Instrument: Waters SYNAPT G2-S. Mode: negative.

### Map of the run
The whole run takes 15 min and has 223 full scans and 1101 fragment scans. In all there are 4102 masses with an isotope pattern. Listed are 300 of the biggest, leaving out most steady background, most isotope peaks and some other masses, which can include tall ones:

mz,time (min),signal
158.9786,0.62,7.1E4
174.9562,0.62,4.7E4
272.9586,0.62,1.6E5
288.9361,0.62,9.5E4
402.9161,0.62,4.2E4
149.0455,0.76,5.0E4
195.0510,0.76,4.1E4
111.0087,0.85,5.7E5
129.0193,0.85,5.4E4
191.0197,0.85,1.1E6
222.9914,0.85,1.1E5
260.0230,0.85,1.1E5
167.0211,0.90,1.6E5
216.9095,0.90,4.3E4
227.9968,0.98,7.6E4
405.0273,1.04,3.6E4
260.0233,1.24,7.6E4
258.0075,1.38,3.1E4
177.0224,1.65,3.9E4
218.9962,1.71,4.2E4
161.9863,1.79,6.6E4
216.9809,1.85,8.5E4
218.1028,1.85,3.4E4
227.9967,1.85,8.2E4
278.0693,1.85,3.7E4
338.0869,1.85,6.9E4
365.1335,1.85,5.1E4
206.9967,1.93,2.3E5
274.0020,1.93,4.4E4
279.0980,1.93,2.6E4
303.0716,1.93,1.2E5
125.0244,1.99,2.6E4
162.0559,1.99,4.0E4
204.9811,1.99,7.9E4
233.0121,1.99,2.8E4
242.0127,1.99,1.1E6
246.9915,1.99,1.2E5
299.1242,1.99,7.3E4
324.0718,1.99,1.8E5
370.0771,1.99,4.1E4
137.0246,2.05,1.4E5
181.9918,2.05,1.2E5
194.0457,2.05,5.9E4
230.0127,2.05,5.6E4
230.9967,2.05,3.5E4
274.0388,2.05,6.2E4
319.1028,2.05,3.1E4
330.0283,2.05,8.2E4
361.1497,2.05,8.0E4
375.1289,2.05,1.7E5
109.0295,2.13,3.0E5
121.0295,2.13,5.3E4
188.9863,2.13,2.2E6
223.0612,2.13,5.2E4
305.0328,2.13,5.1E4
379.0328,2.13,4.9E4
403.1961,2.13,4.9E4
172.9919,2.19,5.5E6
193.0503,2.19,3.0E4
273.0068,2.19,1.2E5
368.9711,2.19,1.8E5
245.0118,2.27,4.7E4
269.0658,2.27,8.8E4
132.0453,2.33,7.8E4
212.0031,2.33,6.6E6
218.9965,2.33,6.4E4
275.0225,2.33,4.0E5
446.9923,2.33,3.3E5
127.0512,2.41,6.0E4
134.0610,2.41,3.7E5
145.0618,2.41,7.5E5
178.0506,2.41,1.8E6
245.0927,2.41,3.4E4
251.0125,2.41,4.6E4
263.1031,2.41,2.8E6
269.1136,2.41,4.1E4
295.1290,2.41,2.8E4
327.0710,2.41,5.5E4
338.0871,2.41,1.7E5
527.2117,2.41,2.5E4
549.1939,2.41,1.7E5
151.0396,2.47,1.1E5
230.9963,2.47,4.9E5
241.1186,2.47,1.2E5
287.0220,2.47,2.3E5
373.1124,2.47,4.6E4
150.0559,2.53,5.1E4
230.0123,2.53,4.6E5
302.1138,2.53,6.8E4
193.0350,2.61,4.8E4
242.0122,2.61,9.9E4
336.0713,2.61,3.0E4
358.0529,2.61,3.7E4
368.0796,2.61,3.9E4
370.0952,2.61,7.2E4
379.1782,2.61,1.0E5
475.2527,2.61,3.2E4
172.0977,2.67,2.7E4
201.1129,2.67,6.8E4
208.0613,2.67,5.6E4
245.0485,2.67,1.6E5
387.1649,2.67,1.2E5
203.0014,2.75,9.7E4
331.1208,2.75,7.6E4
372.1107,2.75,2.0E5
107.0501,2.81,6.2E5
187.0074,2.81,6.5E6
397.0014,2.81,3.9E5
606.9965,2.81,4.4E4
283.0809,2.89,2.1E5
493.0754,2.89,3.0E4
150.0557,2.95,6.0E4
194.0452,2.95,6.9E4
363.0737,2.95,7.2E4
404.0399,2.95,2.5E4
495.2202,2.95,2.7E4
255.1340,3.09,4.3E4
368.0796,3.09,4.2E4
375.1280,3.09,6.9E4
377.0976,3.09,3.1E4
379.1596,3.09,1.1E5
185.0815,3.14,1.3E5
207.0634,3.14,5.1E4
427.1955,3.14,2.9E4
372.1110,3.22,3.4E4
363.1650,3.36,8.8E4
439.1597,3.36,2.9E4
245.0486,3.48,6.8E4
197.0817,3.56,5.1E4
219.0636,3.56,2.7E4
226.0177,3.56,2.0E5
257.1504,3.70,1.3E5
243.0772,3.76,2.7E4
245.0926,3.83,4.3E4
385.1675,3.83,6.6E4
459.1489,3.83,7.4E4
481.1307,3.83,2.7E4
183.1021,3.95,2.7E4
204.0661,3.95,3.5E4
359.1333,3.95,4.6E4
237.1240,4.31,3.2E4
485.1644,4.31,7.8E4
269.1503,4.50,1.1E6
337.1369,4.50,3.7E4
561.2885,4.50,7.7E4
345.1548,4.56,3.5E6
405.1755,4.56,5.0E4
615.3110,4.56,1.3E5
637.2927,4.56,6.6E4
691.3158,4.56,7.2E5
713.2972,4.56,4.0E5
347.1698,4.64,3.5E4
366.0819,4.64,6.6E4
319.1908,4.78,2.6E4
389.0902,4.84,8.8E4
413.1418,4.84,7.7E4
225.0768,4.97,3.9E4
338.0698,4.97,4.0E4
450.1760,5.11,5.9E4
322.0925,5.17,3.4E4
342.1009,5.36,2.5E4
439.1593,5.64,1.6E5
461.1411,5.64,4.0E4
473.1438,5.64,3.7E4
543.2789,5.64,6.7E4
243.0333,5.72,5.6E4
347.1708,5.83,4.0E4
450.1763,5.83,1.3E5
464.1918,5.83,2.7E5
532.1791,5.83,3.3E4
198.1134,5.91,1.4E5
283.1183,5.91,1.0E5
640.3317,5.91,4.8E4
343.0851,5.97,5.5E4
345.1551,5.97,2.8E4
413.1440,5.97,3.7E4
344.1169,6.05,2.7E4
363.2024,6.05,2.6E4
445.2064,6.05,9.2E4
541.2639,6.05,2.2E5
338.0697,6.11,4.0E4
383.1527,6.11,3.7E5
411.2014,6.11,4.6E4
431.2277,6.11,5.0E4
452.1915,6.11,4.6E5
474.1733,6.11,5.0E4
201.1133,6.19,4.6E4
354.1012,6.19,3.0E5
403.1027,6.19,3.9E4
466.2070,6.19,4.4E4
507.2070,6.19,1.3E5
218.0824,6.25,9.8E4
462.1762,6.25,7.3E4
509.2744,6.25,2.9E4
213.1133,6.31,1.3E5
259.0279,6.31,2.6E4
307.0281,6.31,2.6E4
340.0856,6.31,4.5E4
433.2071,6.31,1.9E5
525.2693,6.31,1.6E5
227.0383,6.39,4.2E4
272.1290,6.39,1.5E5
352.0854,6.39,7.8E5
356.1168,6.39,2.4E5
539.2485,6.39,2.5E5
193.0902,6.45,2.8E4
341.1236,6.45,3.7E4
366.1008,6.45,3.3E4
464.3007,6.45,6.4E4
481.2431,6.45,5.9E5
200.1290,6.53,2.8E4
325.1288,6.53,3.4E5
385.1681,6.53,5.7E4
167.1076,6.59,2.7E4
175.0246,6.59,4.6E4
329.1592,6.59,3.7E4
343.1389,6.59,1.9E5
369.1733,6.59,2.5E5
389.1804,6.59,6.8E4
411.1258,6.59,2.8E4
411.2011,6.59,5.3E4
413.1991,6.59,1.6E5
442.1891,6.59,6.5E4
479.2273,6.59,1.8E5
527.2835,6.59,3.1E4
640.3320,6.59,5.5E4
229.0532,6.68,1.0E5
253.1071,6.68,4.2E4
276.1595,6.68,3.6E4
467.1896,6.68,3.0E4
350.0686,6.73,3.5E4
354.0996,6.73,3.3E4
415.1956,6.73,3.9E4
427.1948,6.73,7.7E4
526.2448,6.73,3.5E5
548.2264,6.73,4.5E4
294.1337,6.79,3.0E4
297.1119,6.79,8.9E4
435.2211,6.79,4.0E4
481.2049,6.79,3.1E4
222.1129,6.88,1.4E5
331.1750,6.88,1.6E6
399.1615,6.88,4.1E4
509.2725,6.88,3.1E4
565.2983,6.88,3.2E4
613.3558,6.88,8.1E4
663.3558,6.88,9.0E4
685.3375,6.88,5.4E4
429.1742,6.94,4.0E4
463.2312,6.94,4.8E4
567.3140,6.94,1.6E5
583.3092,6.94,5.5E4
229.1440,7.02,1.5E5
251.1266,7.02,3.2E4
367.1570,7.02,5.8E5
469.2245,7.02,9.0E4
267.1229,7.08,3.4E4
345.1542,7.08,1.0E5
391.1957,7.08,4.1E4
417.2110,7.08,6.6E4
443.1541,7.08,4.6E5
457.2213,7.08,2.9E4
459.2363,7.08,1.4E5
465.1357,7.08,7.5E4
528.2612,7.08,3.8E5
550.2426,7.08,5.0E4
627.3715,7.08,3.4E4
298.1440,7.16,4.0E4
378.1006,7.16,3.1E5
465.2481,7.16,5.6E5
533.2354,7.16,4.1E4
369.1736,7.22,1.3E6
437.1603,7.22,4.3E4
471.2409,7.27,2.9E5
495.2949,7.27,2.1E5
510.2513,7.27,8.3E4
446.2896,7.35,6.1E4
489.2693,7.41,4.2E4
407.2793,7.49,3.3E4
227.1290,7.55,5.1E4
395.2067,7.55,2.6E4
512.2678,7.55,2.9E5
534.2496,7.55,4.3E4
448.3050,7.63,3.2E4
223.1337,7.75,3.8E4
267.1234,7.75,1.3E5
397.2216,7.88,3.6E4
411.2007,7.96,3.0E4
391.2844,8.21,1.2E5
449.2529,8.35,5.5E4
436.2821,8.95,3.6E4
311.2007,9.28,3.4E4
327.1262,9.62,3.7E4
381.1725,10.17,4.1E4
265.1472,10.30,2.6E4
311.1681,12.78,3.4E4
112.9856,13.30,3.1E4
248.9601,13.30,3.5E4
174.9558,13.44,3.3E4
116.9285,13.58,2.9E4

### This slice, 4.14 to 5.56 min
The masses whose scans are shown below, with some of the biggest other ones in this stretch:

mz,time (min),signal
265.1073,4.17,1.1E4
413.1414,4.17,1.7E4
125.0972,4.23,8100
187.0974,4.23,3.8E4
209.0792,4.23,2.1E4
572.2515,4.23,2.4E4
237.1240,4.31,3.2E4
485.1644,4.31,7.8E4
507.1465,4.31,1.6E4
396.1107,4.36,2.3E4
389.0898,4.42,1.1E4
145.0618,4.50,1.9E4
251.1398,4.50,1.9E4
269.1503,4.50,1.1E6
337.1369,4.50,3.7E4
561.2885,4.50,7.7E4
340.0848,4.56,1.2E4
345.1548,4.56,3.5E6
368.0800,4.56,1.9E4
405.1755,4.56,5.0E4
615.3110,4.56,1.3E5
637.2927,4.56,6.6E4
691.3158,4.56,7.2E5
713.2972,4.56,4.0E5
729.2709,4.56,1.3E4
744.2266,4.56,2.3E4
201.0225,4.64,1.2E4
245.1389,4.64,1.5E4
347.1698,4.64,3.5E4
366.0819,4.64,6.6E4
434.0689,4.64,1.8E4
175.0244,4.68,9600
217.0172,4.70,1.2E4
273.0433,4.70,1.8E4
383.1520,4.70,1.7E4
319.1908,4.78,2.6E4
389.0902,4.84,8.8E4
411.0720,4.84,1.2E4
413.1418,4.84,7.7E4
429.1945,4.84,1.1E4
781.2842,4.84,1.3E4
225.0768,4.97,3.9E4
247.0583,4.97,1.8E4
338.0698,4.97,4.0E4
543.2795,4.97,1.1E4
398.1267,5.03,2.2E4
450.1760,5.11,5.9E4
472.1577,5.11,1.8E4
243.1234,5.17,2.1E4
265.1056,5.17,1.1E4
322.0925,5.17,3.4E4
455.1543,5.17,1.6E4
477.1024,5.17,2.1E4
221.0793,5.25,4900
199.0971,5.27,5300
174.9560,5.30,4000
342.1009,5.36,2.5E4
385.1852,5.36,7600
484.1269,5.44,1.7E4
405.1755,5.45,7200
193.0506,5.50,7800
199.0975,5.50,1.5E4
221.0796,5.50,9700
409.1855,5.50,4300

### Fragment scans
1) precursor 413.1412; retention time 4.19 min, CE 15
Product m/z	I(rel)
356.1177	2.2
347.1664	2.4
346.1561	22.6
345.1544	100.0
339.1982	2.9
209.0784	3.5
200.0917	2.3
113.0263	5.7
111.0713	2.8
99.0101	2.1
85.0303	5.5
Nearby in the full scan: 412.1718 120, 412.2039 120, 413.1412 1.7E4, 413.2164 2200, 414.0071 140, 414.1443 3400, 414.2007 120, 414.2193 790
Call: Tentative composition C17H26NaO10-. Another ion of the same compound would help confirm this.
Annotated peaks:
  85.0303 = C4H5O2-

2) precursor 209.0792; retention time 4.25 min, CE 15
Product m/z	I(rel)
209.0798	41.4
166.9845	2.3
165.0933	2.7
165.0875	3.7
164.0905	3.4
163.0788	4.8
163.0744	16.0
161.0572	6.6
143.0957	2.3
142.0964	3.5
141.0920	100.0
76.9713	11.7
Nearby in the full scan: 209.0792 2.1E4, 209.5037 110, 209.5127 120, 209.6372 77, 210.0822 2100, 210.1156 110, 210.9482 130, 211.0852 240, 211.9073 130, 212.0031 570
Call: Ion formula C9H14NaO4-; adduct and structure open. Another ion of the same compound would help confirm this.
Annotated peaks:
  141.0920 = C8H13O2- (loss of CHNaO2)
  161.0572 = C8H10NaO2- (loss of CH4O2)
  163.0744 = C8H12NaO2- (loss of CH2O2)
  209.0798 = C9H14NaO4- (precursor)

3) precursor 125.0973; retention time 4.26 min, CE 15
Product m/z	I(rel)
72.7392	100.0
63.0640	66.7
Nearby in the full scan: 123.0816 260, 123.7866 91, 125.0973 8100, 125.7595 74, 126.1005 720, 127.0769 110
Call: Ion formula C8H13O-; adduct and structure open. Possibly formed in the source. Much of the strong signal is not assigned to this ion.

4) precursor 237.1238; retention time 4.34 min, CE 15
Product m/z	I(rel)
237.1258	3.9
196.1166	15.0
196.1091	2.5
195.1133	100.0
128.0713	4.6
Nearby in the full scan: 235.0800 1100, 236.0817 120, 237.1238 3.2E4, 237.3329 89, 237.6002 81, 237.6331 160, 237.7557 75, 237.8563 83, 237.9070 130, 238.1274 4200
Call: Tentative composition C12H17N2O3-.
Annotated peaks:
  128.0713 = C6H10NO2- (loss of C6H7NO)
  195.1133 = C10H15N2O2- (loss of C2H2O)
  237.1258 = C12H17N2O3- (precursor)

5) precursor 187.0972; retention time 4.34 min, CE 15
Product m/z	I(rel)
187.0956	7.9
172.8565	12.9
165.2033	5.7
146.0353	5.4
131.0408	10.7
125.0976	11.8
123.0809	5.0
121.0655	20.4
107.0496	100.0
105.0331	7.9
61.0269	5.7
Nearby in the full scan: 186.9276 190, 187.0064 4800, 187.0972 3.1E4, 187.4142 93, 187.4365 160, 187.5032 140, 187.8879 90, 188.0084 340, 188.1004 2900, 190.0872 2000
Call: Likely formula C9H16O4 ([M-H]-, ion C9H15O4-).
Ranked candidates for C9H16O4 [M-H]-:
  Azelaic acid, O=C(O)CCCCCCCC(=O)O, p=0.19
  3,4-dimethylheptanedioic acid, CC(CCC(=O)O)C(C)CC(=O)O, p=0.08
  3,5-dimethylheptanedioic acid, CC(CC(=O)O)CC(C)CC(=O)O, p=0.05
  other, p=0.68
Annotated peaks:
  107.0496 = C7H7O-
  121.0655 = C8H9O-
  123.0809 = C8H11O- (loss of CH2O2 + H2O)
  125.0976 = C8H13O- (loss of CH2O3)
  187.0956 = C9H15O4- (precursor)

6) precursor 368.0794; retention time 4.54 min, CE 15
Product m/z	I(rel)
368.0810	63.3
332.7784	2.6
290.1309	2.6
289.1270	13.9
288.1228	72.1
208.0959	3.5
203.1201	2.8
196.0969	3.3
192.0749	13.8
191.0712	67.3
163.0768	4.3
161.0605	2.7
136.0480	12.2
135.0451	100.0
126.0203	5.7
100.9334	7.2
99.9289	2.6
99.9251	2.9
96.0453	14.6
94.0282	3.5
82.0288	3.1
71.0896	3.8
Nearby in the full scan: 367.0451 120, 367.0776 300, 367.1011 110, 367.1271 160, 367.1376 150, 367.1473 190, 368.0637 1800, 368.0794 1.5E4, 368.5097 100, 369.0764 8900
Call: Mass differences fit SO3 to 288.1228.

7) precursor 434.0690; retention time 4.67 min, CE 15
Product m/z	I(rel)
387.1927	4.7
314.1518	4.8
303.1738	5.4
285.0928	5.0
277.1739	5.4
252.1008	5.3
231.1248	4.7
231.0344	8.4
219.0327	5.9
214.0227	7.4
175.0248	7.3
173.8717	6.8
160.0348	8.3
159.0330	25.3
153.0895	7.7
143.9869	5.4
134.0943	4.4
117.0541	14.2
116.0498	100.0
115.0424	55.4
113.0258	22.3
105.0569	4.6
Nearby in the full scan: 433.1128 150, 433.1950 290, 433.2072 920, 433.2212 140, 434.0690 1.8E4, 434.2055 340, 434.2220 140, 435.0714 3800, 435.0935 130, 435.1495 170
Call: Candidate ion formulas, none certain: C15H20N3O8S2- 0.38.

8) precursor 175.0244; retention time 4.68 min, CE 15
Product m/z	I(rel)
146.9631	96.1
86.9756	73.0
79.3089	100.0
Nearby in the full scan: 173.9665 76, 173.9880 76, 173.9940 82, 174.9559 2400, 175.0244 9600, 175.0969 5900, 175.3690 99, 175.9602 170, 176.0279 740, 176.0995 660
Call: Tentative composition C6H7O6-. Possibly formed in the source. Much of the strong signal is not assigned to this ion. The spectrum may be mixed.

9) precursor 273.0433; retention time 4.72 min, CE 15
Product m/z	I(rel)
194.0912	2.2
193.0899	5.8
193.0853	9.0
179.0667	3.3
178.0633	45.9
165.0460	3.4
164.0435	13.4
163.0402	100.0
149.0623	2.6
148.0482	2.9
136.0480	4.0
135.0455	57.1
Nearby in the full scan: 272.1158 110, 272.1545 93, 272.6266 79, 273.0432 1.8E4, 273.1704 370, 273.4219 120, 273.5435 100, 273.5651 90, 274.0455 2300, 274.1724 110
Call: Likely formula C11H14O6S ([M-H]-, ion C11H13O6S-). Likely class: Organic sulfuric acids and derivatives.
Annotated peaks:
  135.0455 = C8H7O2- (loss of C3H6O4S)
  163.0402 = C9H7O3- (loss of C2H6O3S)

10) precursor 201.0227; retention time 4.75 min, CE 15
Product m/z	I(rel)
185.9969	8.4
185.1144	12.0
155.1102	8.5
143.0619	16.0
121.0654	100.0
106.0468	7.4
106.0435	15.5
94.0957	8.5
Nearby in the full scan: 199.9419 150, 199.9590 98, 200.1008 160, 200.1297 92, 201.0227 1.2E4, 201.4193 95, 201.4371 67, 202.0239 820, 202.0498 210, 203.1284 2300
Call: Likely formula C8H10O4S ([M-H]-, ion C8H9O4S-).
Ranked candidates for C8H10O4S [M-H]-:
  3-ethylphenyl sulfate, CCc1cccc(OS(=O)(=O)O)c1, p=0.15
  4-ethylphenyl hydrogen sulfate, CCc1ccc(OS(=O)(=O)O)cc1, p=0.14
  other, p=0.71
Annotated peaks:
  121.0654 = C8H9O- (loss of SO3)

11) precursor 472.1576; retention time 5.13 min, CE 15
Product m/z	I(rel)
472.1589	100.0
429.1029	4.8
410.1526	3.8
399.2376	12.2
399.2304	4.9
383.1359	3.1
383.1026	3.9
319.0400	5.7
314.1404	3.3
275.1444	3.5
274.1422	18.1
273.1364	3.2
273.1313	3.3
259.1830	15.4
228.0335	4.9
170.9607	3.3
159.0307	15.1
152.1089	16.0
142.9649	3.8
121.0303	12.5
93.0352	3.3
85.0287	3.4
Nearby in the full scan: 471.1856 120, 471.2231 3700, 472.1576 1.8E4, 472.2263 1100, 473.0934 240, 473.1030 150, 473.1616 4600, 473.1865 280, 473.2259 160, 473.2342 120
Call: Likely formula C22H29NO9 ([M+Na-2H]-, ion C22H27NNaO9-). Likely class: Organooxygen compounds. Another ion of the same compound would help confirm this.
Annotated peaks:
  85.0287 = C4H5O2-
  93.0352 = C6H5O-
  121.0303 = C7H5O2-
  152.1089 = C9H14NO-
  159.0307 = C6H7O5-
  273.1364 = C13H21O6- (loss of C9H6NNaO3)
  274.1422 = C14H21NNaO3- (loss of C8H6O6)
  472.1589 = C22H27NNaO9- (precursor)

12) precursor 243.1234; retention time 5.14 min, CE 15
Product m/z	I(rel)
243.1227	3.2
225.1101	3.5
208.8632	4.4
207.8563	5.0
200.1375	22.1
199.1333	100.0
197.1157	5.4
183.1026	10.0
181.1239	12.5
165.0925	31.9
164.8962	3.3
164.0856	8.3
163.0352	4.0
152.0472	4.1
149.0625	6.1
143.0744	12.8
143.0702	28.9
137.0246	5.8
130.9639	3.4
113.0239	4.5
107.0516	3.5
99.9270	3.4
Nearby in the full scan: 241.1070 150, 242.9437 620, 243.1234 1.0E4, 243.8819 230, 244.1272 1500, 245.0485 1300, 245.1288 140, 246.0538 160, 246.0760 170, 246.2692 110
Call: Ion formula C12H19O5-; adduct and structure open.
Annotated peaks:
  113.0239 = C5H5O3- (loss of C7H14O2)
  143.0702 = C7H11O3- (loss of C5H8O2)
  165.0925 = C10H13O2- (loss of C2H6O3)
  181.1239 = C11H17O2- (loss of CH2O3)
  183.1026 = C10H15O3- (loss of C2H4O2)
  199.1333 = C11H19O3- (loss of CO2)
  243.1227 = C12H19O5- (precursor)

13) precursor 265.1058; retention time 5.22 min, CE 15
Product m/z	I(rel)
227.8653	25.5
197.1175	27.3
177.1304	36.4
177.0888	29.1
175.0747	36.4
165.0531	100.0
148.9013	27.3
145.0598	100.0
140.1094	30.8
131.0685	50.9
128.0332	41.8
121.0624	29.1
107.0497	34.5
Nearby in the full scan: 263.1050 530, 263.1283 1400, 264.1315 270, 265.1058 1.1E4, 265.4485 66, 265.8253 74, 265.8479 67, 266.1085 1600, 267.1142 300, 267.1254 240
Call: Ion formula C12H18NaO5-; adduct and structure open. Another ion of the same compound would help confirm this. Much of the strong signal is not assigned to this ion.

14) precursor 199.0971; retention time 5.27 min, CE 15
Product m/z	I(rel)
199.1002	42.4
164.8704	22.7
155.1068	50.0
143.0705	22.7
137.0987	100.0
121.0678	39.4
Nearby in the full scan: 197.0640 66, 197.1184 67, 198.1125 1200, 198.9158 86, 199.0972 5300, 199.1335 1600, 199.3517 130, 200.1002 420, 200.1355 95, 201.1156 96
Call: Likely formula C10H16O4 ([M-H]-, ion C10H15O4-).
Annotated peaks:
  137.0987 = C9H13O- (loss of CH2O3)
  143.0705 = C7H11O3- (loss of C3H4O)
  155.1068 = C9H15O2- (loss of CO2)
  199.1002 = C10H15O4- (precursor)

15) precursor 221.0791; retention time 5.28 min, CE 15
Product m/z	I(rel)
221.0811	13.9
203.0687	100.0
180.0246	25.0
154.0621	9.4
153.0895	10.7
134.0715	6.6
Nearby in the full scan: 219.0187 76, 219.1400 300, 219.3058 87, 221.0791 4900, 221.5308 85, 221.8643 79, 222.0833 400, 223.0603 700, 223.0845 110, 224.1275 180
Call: Likely formula C10H16O4 ([M+Na-2H]-, ion C10H14NaO4-). Another ion of the same compound would help confirm this.
Annotated peaks:
  203.0687 = C10H12NaO3- (loss of H2O)
  221.0811 = C10H14NaO4- (precursor)

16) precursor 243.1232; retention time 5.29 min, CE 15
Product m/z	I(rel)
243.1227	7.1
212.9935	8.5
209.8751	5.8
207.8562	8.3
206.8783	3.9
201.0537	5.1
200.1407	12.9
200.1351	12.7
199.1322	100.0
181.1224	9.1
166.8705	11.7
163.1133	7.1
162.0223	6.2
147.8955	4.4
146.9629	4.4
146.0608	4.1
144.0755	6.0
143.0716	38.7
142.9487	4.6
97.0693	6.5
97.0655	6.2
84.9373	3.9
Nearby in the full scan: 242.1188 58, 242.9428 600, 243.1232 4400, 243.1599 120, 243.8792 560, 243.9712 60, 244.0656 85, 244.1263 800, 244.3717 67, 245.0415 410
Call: Tentative composition C12H19O5-.

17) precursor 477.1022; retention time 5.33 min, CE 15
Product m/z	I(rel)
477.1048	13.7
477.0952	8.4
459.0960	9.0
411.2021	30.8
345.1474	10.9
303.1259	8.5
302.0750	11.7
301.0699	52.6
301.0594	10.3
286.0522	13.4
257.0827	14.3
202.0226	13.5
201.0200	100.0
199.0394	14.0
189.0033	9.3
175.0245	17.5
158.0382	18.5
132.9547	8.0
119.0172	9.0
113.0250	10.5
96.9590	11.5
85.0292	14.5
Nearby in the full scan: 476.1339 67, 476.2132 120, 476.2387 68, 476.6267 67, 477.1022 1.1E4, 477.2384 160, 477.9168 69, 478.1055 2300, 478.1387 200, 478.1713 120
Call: Tentative composition C22H21O12-.
Ranked candidates for C22H22O12 [M-H]-:
  Hesperetin 7-O-glucuronide, COc1ccc(C2CC(=O)c3c(O)cc(OC4OC(C(=O)O)C(O)C(O)C4O)cc3O2)cc1O, p=0.13
  COc1c(OC2OC(C(=O)O)C(O)C(O)C2O)cc(O)c2c1OC(c1ccc(O)cc1)CC2=O, p=0.06
  COc1c(OC2OC(C(=O)O)C(O)C(O)C2O)cc(O)c2c1OC(c1ccccc1O)CC2=O, p=0.04
  other, p=0.77
Annotated peaks:
  85.0292 = C4H5O2-
  113.0250 = C5H5O3-
  175.0245 = C6H7O6-
  189.0033 = C6H5O7-
  199.0394 = C12H7O3-
  257.0827 = C15H13O4-
  301.0594 = C12H13O9- (loss of C10H8O3)
  301.0699 = C16H13O6- (loss of C6H8O6)
  459.0960 = C22H19O11- (loss of H2O)
  477.1048 = C22H21O12- (precursor)

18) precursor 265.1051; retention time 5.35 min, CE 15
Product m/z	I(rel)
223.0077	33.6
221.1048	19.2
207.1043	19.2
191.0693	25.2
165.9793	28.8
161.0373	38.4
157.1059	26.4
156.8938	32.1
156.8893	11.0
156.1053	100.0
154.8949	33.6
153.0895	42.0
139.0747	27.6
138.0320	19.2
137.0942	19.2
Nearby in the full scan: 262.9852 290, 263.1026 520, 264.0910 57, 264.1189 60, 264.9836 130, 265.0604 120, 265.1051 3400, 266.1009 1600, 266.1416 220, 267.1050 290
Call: Tentative composition C12H18NaO5-. Another ion of the same compound would help confirm this. Much of the strong signal is not assigned to this ion.

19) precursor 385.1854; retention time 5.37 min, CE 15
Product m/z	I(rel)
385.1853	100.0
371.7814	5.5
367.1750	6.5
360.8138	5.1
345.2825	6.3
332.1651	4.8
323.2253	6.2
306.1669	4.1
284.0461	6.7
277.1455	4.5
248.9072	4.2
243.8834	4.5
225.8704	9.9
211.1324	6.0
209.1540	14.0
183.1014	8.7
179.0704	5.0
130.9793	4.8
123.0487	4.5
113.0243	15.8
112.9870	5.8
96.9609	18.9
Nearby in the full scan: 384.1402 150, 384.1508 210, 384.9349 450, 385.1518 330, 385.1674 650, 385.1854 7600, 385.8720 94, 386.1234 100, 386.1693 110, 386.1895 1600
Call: Mass differences fit H2O to 367.1750, C6H8O6 to 209.1540.

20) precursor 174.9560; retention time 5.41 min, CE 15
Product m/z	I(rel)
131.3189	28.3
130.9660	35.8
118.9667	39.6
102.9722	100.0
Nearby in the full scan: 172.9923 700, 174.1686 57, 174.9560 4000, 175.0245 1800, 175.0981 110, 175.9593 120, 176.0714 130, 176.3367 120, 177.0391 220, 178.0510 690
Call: Ion formula CH5O6P2-; adduct and structure open. A better scan would help confirm this. Much of the strong signal is not assigned to this ion.

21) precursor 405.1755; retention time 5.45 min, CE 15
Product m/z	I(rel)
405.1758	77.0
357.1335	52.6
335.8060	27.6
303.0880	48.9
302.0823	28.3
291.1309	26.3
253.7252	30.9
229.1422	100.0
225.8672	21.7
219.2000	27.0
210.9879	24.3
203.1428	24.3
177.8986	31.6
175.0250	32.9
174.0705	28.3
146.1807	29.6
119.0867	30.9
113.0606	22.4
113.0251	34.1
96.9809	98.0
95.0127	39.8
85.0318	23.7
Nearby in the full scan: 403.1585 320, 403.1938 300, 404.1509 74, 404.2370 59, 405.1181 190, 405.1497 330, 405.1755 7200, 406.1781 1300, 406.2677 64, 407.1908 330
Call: Tentative composition C18H29O10-. Much of the strong signal is not assigned to this ion.

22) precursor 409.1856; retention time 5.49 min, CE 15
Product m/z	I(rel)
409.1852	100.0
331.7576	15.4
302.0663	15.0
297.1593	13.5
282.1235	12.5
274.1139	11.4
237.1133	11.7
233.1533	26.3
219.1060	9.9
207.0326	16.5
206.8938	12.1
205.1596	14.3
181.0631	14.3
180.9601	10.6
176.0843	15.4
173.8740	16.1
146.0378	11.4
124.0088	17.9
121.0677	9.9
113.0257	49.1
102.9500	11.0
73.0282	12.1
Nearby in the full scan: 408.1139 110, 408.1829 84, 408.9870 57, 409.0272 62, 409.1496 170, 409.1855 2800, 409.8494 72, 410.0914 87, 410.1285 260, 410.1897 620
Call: Tentative composition C21H29O8-.

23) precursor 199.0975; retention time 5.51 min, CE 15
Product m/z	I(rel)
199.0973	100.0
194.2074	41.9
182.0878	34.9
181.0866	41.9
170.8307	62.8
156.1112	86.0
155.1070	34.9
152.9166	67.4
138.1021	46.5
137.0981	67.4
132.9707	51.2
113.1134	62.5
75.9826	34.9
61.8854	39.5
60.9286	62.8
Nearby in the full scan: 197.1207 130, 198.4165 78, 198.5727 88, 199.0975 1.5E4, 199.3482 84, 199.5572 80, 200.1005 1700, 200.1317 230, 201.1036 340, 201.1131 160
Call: Tentative composition C10H15O4-. Much of the strong signal is not assigned to this ion.

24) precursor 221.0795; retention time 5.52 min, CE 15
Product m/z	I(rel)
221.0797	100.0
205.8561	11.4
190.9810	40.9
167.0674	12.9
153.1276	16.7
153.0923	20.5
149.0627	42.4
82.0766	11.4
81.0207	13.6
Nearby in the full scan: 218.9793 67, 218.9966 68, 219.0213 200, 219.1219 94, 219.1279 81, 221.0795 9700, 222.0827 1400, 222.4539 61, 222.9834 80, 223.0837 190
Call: Tentative composition C10H14NaO4-. Another ion of the same compound would help confirm this.

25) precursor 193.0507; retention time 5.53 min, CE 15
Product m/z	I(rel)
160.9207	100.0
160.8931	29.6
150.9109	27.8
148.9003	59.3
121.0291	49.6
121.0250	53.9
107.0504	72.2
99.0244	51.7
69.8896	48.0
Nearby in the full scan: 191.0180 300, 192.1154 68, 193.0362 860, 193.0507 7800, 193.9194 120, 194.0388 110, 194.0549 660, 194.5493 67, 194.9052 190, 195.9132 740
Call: Ion formula C10H9O4-; adduct and structure open. Much of the strong signal is not assigned to this ion.

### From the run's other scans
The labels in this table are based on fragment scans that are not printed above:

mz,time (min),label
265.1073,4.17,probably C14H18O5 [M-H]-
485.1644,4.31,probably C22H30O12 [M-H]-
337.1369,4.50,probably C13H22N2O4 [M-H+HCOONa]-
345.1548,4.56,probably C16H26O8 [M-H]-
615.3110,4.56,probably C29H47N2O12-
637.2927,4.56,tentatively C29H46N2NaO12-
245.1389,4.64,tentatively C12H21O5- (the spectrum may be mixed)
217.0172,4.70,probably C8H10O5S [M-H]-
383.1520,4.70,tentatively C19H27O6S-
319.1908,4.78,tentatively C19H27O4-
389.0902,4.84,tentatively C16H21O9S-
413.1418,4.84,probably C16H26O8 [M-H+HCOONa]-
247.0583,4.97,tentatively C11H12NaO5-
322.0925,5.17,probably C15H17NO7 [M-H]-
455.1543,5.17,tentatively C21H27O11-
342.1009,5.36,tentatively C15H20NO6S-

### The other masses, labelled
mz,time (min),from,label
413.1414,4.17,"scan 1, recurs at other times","tentatively C17H26NaO10- (perhaps background, or a peak's tail)"
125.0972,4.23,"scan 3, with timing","C8H13O-, probably an in-source fragment of the molecule that gives 187.0974 (C9H16O4)"
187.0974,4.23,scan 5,probably C9H16O4 [M-H]-
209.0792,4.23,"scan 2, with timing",probably [M+Na-2H]- of the molecule that gives 187.0974 (C9H16O4)
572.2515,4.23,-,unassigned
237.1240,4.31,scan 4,tentatively C12H17N2O3-
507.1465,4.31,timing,probably [M+Na-2H]- of the molecule that gives 485.1644 (C22H30O12)
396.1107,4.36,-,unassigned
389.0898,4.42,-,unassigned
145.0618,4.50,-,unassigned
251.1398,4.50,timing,probably [M-H-H2O]- of the molecule that gives 337.1369 (C13H22N2O4)
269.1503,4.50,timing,probably [M-H]- of the molecule that gives 337.1369 (C13H22N2O4)
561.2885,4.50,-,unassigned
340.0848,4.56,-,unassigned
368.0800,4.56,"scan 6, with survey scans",probably an isotope peak of 366.0819
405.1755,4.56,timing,probably [M+CH3COO]- of the molecule that gives 345.1548 (C16H26O8)
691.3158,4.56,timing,probably [2M-H]- of the molecule that gives 345.1548 (C16H26O8)
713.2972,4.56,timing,probably [2M+Na-2H]- of the molecule that gives 345.1548 (C16H26O8)
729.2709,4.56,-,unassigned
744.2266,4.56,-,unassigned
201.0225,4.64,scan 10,probably C8H10O4S [M-H]-
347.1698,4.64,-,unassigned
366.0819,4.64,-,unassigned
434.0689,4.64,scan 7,unassigned
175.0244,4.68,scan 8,tentatively C6H7O6- (the spectrum may be mixed)
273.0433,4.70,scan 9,probably C11H14O6S [M-H]-
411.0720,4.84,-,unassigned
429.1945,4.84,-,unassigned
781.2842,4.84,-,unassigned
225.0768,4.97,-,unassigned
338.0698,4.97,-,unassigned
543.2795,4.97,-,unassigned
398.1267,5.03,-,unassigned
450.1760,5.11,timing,probably [M-H]- of the molecule that gives 472.1577 (C22H29NO9)
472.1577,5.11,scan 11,probably C22H29NO9 [M+Na-2H]-
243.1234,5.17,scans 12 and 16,C12H19O5-
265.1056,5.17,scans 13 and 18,probably C12H18NaO5- (the spectrum may be mixed)
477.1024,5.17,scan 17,tentatively C22H21O12-
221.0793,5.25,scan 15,probably C10H16O4 [M+Na-2H]-
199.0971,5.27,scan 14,probably C10H16O4 [M-H]-
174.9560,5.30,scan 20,probably CH5O6P2- (the spectrum may be mixed)
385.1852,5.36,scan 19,unassigned
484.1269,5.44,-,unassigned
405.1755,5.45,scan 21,tentatively C18H29O10- (the spectrum may be mixed)
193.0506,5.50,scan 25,probably C10H9O4- (the spectrum may be mixed)
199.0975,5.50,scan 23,tentatively C10H15O4- (the spectrum may be mixed)
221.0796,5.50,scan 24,tentatively C10H14NaO4-
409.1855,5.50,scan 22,tentatively C21H29O8-

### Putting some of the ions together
- At 4.23 min, 3 masses probably come from one molecule, C9H16O4: 187.0974 [M-H]-, 209.0792 [M+Na-2H]- and 125.0972 fragment.
- At 4.31 min, 2 masses probably come from one molecule, C22H30O12: 485.1644 [M-H]- and 507.1465 [M+Na-2H]-.
- At 4.50 min, 3 masses probably come from one molecule, C13H22N2O4: 337.1369 [M-H+HCOONa]-, 269.1503 [M-H]- and 251.1398 [M-H-H2O]-.
- At 4.56 min, 4 masses probably come from one molecule, C16H26O8: 345.1548 [M-H]-, 405.1755 [M+CH3COO]-, 691.3158 [2M-H]- and 713.2972 [2M+Na-2H]-.
- At 5.11 min, 2 masses probably come from one molecule, C22H29NO9: 472.1577 [M+Na-2H]- and 450.1760 [M-H]-.